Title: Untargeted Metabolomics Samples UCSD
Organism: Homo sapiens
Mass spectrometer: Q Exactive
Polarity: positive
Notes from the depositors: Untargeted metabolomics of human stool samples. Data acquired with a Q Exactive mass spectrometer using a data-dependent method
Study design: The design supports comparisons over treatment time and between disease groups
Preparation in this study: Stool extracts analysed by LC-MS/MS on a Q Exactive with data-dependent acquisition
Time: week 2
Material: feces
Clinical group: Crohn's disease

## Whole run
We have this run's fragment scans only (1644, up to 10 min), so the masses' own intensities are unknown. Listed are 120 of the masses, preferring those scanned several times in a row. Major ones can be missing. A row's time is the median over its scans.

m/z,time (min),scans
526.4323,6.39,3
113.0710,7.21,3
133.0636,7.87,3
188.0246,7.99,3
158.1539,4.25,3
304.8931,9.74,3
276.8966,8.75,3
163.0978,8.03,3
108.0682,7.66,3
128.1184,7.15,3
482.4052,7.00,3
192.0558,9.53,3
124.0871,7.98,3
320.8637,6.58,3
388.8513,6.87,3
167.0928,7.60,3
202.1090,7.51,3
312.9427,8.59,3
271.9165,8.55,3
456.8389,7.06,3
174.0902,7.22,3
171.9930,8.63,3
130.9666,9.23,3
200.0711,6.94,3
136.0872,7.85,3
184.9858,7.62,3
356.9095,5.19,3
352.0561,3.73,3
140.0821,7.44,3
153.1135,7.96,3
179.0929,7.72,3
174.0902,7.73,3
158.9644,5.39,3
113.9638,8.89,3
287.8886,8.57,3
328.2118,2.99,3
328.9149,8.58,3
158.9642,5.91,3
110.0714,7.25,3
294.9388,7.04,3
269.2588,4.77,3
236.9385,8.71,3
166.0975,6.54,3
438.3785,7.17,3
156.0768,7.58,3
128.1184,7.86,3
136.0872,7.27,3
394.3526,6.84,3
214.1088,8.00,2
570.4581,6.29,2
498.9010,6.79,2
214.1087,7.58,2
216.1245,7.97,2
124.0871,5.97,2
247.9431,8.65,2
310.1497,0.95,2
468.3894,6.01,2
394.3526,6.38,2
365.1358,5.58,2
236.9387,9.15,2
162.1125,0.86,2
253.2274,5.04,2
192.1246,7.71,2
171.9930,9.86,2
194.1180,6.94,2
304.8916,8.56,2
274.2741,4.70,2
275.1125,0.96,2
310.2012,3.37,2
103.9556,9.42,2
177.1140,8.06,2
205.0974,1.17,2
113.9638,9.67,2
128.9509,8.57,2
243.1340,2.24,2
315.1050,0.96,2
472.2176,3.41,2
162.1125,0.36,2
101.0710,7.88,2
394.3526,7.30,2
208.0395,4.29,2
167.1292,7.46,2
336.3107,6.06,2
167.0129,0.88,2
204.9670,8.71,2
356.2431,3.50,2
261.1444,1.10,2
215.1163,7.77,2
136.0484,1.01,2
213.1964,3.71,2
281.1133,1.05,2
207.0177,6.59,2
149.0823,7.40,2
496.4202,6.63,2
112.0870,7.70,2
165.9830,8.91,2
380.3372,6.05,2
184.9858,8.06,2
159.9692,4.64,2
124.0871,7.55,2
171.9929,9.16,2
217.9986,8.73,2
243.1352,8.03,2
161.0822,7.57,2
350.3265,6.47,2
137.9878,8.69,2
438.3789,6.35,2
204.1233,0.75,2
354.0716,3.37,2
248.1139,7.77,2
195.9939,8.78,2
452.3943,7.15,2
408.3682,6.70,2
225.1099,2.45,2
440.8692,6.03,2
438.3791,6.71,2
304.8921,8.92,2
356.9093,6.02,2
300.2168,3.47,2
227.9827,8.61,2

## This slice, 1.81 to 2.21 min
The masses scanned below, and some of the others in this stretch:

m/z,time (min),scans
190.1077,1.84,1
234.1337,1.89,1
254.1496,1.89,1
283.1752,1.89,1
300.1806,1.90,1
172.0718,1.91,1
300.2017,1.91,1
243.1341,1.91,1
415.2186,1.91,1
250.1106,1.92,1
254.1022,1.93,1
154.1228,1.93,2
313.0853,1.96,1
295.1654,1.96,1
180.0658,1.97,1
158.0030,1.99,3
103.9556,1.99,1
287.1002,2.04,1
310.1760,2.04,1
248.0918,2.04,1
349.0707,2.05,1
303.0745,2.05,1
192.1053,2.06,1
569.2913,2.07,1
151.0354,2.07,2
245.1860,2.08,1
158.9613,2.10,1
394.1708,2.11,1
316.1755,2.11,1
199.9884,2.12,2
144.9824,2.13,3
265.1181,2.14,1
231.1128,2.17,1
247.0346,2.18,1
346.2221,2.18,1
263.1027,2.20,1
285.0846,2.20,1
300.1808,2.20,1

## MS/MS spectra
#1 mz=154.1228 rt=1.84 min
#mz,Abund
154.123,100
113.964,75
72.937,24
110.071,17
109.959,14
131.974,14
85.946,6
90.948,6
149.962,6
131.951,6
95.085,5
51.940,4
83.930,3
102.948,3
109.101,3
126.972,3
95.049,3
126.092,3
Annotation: Reads as inorganic or metal-containing ion.

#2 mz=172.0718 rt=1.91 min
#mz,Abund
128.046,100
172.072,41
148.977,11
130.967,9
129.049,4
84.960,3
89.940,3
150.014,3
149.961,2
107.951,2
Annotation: Likely Metronidazole, Cc1ncc([N+](=O)[O-])n1CCO (C6H9N3O3, [M+H]+). A better scan would help confirm this.
Annotated peaks: 172.072 C6H10N3O3+ (precursor) | 128.046 C4H6N3O2+ loss of C2H4O
Chance of each structure for C6H9N3O3 [M+H]+: 71% Metronidazole, Cc1ncc([N+](=O)[O-])n1CCO | 29% other

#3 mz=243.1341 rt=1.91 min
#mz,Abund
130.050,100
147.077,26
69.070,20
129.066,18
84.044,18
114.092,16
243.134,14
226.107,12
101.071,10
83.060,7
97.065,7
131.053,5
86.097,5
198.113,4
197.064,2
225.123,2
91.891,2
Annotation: Ion C11H19N2O4+, likely [M+H]+ of C11H18N2O4; structure open. Class: Carboxylic acids and derivatives.
Annotated peaks: 243.134 C11H19N2O4+ (precursor) | 226.107 C11H16NO4+ loss of NH3 | 147.077 C5H11N2O3+ loss of C6H8O | 130.050 C5H8NO3+ | 129.066 C5H9N2O2+ | 114.092 C6H12NO+ | 101.071 C4H9N2O+ | 97.065 C6H9O+ | 86.097 C5H12N+ | 84.044 C4H6NO+ | 83.060 C4H7N2+ | 69.070 C5H9+

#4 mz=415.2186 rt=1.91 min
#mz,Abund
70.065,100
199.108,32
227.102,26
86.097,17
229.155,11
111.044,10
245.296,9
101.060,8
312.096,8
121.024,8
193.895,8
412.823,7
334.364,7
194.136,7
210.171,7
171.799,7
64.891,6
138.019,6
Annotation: Ion C18H31N4O7+, likely [M+H]+ of C18H30N4O7; structure open. Class: Polypeptides.
Annotated peaks: 229.155 C11H21N2O3+ | 227.102 C10H15N2O4+ | 199.108 C9H15N2O3+ | 138.019 C6H4NO3+ | 121.024 C2H5N2O4+ | 111.044 C6H7O2+ | 101.060 C5H9O2+ | 86.097 C5H12N+ | 70.065 C4H8N+

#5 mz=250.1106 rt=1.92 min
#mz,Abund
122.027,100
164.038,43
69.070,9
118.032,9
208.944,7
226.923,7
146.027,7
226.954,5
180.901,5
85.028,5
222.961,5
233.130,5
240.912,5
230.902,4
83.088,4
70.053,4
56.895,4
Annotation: Ion C10H20NO4S+, likely [M+H]+ of C10H19NO4S; structure open. Class: Carboxylic acids and derivatives.
Annotated peaks: 164.038 C5H10NO3S+ loss of C5H10O | 146.027 C5H8NO2S+ | 122.027 C3H8NO2S+ | 118.032 C4H8NOS+ | 85.028 C4H5O2+ | 69.070 C5H9+
Chance of each structure for C10H19NO4S [M+H]+: 16% N-acetylfelinine*, CC(=O)NC(CSC(C)(C)CCO)C(=O)O | 4% CC(=O)NC(CSCCC(C)(C)O)C(=O)O | 80% other

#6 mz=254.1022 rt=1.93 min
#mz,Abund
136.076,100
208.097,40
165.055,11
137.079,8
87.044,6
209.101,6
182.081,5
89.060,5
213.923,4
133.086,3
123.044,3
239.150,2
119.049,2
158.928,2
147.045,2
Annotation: Likely N-Lactoyl-tyrosine (N-Lac-Tyr), CC(O)C(=O)NC(Cc1ccc(O)cc1)C(=O)O (C12H15NO5, [M+H]+). Class: Carboxylic acids and derivatives.
Annotated peaks: 208.097 C11H14NO3+ loss of CH2O2 | 182.081 C9H12NO3+ loss of C3H4O2 | 165.055 C9H9O3+ loss of C3H7NO2 | 136.076 C8H10NO+ tyrosine immonium | 89.060 C4H9O2+ | 87.044 C4H7O2+
Chance of each structure for C12H15NO5 [M+H]+: 73% N-Lactoyl-tyrosine (N-Lac-Tyr), CC(O)C(=O)NC(Cc1ccc(O)cc1)C(=O)O | 27% other

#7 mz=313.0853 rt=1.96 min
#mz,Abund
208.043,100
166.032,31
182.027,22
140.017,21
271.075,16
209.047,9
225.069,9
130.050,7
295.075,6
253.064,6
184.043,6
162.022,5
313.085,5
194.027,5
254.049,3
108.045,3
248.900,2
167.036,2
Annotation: Likely Acetaminophen mercapturate, CC(=O)Nc1ccc(O)c(SCC(NC(C)=O)C(=O)O)c1 (C13H16N2O5S, [M+H]+). Class: Carboxylic acids and derivatives.
Annotated peaks: 313.085 C13H17N2O5S+ (precursor) | 295.075 C13H15N2O4S+ loss of H2O | 271.075 C11H15N2O4S+ loss of C2H2O | 253.064 C11H13N2O3S+ loss of C2H4O2 | 225.069 C10H13N2O2S+ loss of C3H4O3 | 208.043 C10H10NO2S+ | 194.027 C9H8NO2S+ | 184.043 C8H10NO2S+ | 182.027 C8H8NO2S+ | 166.032 C8H8NOS+ | 162.022 C5H8NO3S+ | 140.017 C6H6NOS+ | 130.050 C5H8NO3+
Chance of each structure for C13H16N2O5S [M+H]+: 75% Acetaminophen mercapturate, CC(=O)Nc1ccc(O)c(SCC(NC(C)=O)C(=O)O)c1 | 25% other

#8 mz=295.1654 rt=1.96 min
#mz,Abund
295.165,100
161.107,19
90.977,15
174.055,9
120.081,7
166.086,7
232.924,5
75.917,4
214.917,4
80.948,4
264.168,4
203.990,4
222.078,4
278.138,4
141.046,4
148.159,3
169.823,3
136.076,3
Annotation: The ion is C15H23N2O4+. A better scan would help confirm this.

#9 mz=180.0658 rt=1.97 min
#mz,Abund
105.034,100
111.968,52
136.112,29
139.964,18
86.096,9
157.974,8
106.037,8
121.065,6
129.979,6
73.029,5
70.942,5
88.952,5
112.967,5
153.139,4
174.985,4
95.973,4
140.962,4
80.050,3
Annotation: The ion is C9H10NO3+. Class: Benzene and substituted derivatives.
Annotated peaks: 121.065 C8H9O+ loss of CHNO2 | 105.034 C7H5O+ loss of C2H5NO2 | 73.029 C3H5O2+

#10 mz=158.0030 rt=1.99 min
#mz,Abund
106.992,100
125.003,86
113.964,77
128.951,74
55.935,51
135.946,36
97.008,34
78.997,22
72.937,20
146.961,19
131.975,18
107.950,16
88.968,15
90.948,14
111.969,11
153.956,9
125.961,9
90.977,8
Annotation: Reads as inorganic or metal-containing ion. A better scan would help confirm this.

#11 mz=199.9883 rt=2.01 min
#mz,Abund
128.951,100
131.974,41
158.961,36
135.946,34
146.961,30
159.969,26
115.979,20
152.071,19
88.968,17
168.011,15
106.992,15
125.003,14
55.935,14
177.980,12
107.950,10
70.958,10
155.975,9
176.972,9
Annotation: Reads as inorganic or metal-containing ion.

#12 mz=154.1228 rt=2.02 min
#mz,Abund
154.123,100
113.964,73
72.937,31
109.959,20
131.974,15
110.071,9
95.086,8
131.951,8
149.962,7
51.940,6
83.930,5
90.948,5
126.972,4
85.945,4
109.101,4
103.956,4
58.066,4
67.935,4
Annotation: Reads as inorganic or metal-containing ion.

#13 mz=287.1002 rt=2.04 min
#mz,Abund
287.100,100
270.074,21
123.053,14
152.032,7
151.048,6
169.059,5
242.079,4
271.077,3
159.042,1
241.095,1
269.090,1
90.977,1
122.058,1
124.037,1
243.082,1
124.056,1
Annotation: Level 2: Phenylacetylglutamine | C13H16N2O4 | [M+Na]+ | NC(=O)CCC(NC(=O)Cc1ccccc1)C(=O)O. Class: Carboxylic acids and derivatives.
Annotated peaks: 287.100 C13H16N2NaO4+ (precursor) | 270.074 C13H13NNaO4+ loss of NH3 | 169.059 C5H10N2NaO3+ | 152.032 C5H7NNaO3+ | 151.048 C5H8N2NaO2+ | 123.053 C4H8N2NaO+

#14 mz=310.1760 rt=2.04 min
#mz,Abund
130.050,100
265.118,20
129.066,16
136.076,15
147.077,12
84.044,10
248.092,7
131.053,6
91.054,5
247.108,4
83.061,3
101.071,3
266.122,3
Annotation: Tentative composition C15H24N3O4+. Class: Carboxylic acids and derivatives.
Annotated peaks: 265.118 C13H17N2O4+ loss of C2H7N | 247.108 C13H15N2O3+ | 147.077 C5H11N2O3+ | 136.076 C8H10NO+ | 130.050 C5H8NO3+ | 129.066 C5H9N2O2+ | 91.054 C7H7+ | 84.044 C4H6NO+

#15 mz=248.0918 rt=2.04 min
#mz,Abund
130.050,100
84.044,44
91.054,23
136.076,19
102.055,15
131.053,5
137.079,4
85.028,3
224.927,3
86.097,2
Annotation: Tentatively N-Phenylacetylglutamic acid, O=C(O)CCC(NC(=O)Cc1ccccc1)C(=O)O or a related isomer (C13H15NO5, [M+H-H2O]+). Class: Carboxylic acids and derivatives.
Annotated peaks: 136.076 C8H10NO+ | 130.050 C5H8NO3+ | 102.055 C4H8NO2+ | 91.054 C7H7+ | 84.044 C4H6NO+
Chance of each structure for C13H15NO5 [M+H-H2O]+: 45% N-Phenylacetylglutamic acid, O=C(O)CCC(NC(=O)Cc1ccccc1)C(=O)O | 55% other

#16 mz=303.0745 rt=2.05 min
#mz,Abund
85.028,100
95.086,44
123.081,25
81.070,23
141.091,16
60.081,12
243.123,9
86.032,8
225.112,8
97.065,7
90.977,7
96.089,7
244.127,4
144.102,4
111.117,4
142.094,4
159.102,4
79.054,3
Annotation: Appears at about the same time as scan 13, and together they fit one molecule, C13H16N2O4, as [M+Na]+ there and [M+K]+ here. Going by this scan only: Low-mass fragments fit 141.091 C8H13O2+, 123.081 C8H11O+, 97.065 C6H9O+, 95.086 C7H11+, 85.028 C4H5O2+, 81.070 C6H9+, 60.081 C3H10N+. Possible markers: 85.028 (the acylcarnitine marker).

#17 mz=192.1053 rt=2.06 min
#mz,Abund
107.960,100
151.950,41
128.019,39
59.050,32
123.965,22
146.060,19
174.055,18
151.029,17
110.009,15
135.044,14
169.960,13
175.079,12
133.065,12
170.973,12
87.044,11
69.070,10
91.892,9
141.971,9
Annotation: Tentative composition C8H18NO2S+. This spectrum alone may not be enough to confirm it. Some main peaks are unassigned, so the spectrum may be mixed.

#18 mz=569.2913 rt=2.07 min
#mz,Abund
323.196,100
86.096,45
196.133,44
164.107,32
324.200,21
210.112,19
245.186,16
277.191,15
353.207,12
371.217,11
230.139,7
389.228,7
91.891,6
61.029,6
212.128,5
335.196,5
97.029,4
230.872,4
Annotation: Neutral losses: C12H20O10 to 245.186. Low-mass fragments fit 164.107 C10H14NO+, 86.096 C5H12N+, 61.029 C2H5O2+. Possible markers: 86.096 (leucine or isoleucine immonium).

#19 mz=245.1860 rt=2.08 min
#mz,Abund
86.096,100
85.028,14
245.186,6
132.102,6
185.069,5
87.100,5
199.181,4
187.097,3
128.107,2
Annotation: The ion is C12H25N2O3+. Class: Carboxylic acids and derivatives.
Annotated peaks: 245.186 C12H25N2O3+ (precursor) | 199.181 C11H23N2O+ loss of CH2O2 | 132.102 C6H14NO2+ | 86.096 C5H12N+ | 85.028 C4H5O2+

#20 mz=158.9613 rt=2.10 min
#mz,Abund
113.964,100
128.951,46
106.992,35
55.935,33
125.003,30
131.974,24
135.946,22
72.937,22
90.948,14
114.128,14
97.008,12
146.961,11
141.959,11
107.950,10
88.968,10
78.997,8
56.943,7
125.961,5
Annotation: Reads as salt cluster ion.

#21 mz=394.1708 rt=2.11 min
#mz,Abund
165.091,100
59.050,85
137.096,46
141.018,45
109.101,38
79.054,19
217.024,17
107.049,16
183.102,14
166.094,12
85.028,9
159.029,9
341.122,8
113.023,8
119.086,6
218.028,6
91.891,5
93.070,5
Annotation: Ion C16H28NO10+, likely [M+NH4]+ of C16H24O10; structure open.
Annotated peaks: 341.122 C16H21O8+ loss of 2 H2O + NH3 | 183.102 C10H15O3+ | 165.091 C10H13O2+ | 159.029 C6H7O5+ | 141.018 C6H5O4+ | 137.096 C9H13O+ | 119.086 C9H11+ | 113.023 C5H5O3+ | 109.101 C8H13+ | 107.049 C7H7O+ | 93.070 C7H9+ | 85.028 C4H5O2+ | 79.054 C6H7+ | 59.050 C3H7O+

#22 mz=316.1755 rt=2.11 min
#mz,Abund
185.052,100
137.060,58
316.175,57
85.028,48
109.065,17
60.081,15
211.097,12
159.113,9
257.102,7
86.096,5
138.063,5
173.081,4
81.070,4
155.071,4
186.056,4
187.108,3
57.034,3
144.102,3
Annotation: [M+H]+ of CAR 8:2;O2, C15H25NO6 (rule-based lipid annotation).
Annotated peaks: 316.175 C15H26NO6+ (precursor) | 257.102 C12H17O6+ loss of C3H9N | 211.097 C11H15O4+ | 173.081 C8H13O4+ | 137.060 C8H9O2+ | 109.065 C7H9O+ | 86.096 C5H12N+ | 85.028 C4H5O2+ | 81.070 C6H9+ | 60.081 C3H10N+

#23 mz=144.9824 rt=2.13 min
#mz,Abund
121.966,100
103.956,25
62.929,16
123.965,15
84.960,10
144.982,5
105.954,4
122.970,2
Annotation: Reads as inorganic or metal-containing ion.

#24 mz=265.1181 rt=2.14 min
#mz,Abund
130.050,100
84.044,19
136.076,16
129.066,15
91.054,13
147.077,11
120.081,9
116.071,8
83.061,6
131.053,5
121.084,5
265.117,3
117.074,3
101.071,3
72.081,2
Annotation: Level 2: Phenylacetylglutamine | C13H16N2O4 | [M+H]+ | NC(=O)CCC(NC(=O)Cc1ccccc1)C(=O)O. Belongs to Organic acids and derivatives / Carboxylic acids and derivatives.
Annotated peaks: 265.117 C13H17N2O4+ (precursor) | 147.077 C5H11N2O3+ | 136.076 C8H10NO+ | 130.050 C5H8NO3+ | 129.066 C5H9N2O2+ | 101.071 C4H9N2O+ | 91.054 C7H7+ benzyl/tropylium | 84.044 C4H6NO+ | 83.061 C4H7N2+

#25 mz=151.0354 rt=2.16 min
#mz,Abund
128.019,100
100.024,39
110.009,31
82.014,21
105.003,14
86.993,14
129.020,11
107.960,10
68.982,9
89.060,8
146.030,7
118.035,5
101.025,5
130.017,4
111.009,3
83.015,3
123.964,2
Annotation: Probably not a sample metabolite as such: magnesium adduct ion, MgC5H7N2O2+.

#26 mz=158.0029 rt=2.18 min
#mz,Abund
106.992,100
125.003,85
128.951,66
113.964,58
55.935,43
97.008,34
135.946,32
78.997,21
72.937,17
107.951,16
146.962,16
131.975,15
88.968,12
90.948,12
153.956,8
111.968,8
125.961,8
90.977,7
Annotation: Probably not a sample metabolite as such: iron adduct ion, FeC5H10O2+. A better scan would help confirm this.

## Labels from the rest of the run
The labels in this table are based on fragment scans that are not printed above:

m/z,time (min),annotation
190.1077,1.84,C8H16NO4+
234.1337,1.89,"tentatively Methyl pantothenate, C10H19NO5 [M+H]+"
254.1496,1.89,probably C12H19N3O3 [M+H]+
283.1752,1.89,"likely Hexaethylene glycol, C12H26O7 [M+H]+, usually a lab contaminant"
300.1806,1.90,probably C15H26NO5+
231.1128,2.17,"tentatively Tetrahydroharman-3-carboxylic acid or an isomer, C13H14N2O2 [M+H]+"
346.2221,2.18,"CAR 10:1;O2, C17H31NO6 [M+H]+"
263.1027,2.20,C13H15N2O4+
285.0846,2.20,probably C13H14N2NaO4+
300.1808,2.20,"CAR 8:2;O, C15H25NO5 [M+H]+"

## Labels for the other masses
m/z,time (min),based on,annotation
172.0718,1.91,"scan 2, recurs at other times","likely Metronidazole, C6H9N3O3 [M+H]+ (perhaps background, or a peak's tail)"
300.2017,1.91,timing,"probably [M+NH4]+ of the molecule that gives 283.1752 (likely Hexaethylene glycol), usually a lab contaminant"
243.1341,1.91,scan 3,probably C11H18N2O4 [M+H]+
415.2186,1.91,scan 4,probably C18H30N4O7 [M+H]+
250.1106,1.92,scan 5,probably C10H19NO4S [M+H]+
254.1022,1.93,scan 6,"likely N-Lactoyl-tyrosine (N-Lac-Tyr), C12H15NO5 [M+H]+"
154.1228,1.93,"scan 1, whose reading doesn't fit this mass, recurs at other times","no label (perhaps background, or a peak's tail)"
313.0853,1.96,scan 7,"likely Acetaminophen mercapturate, C13H16N2O5S [M+H]+"
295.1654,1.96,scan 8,probably C15H23N2O4+
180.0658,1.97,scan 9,C9H10NO3+
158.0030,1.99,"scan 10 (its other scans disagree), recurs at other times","probably an inorganic or metal-containing ion (perhaps background, or a peak's tail)"
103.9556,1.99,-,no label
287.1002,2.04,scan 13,"putatively Phenylacetylglutamine, C13H16N2O4 [M+Na]+"
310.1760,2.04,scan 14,tentatively C15H24N3O4+
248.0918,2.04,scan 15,"tentatively N-Phenylacetylglutamic acid or an isomer, C13H15NO5 [M+H-H2O]+"
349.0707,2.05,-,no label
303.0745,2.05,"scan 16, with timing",probably [M+K]+ of the molecule that gives 287.1002 (putatively Phenylacetylglutamine)
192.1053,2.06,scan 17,tentatively C8H18NO2S+ (the spectrum may be mixed)
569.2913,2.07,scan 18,no label
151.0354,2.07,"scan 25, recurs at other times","probably a magnesium adduct ion (perhaps background, or a peak's tail)"
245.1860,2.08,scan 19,C12H25N2O3+
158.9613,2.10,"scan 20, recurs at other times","probably a salt cluster ion (perhaps background, or a peak's tail)"
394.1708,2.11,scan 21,probably C16H24O10 [M+NH4]+
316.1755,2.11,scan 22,"CAR 8:2;O2, C15H25NO6 [M+H]+"
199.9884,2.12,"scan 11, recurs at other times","probably an inorganic or metal-containing ion (perhaps background, or a peak's tail)"
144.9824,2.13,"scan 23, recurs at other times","probably an inorganic or metal-containing ion (perhaps background, or a peak's tail)"
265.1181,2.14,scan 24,"putatively Phenylacetylglutamine, C13H16N2O4 [M+H]+"
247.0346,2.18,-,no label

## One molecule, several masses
- At 1.89 min, 2 masses probably come from one molecule, likely Hexaethylene glycol (C12H26O7), usually a lab contaminant: 283.1752 [M+H]+ and 300.2017 [M+NH4]+.
- At 2.04 min, 2 masses probably come from one molecule, putatively Phenylacetylglutamine (C13H16N2O4): 287.1002 [M+Na]+ and 303.0745 [M+K]+.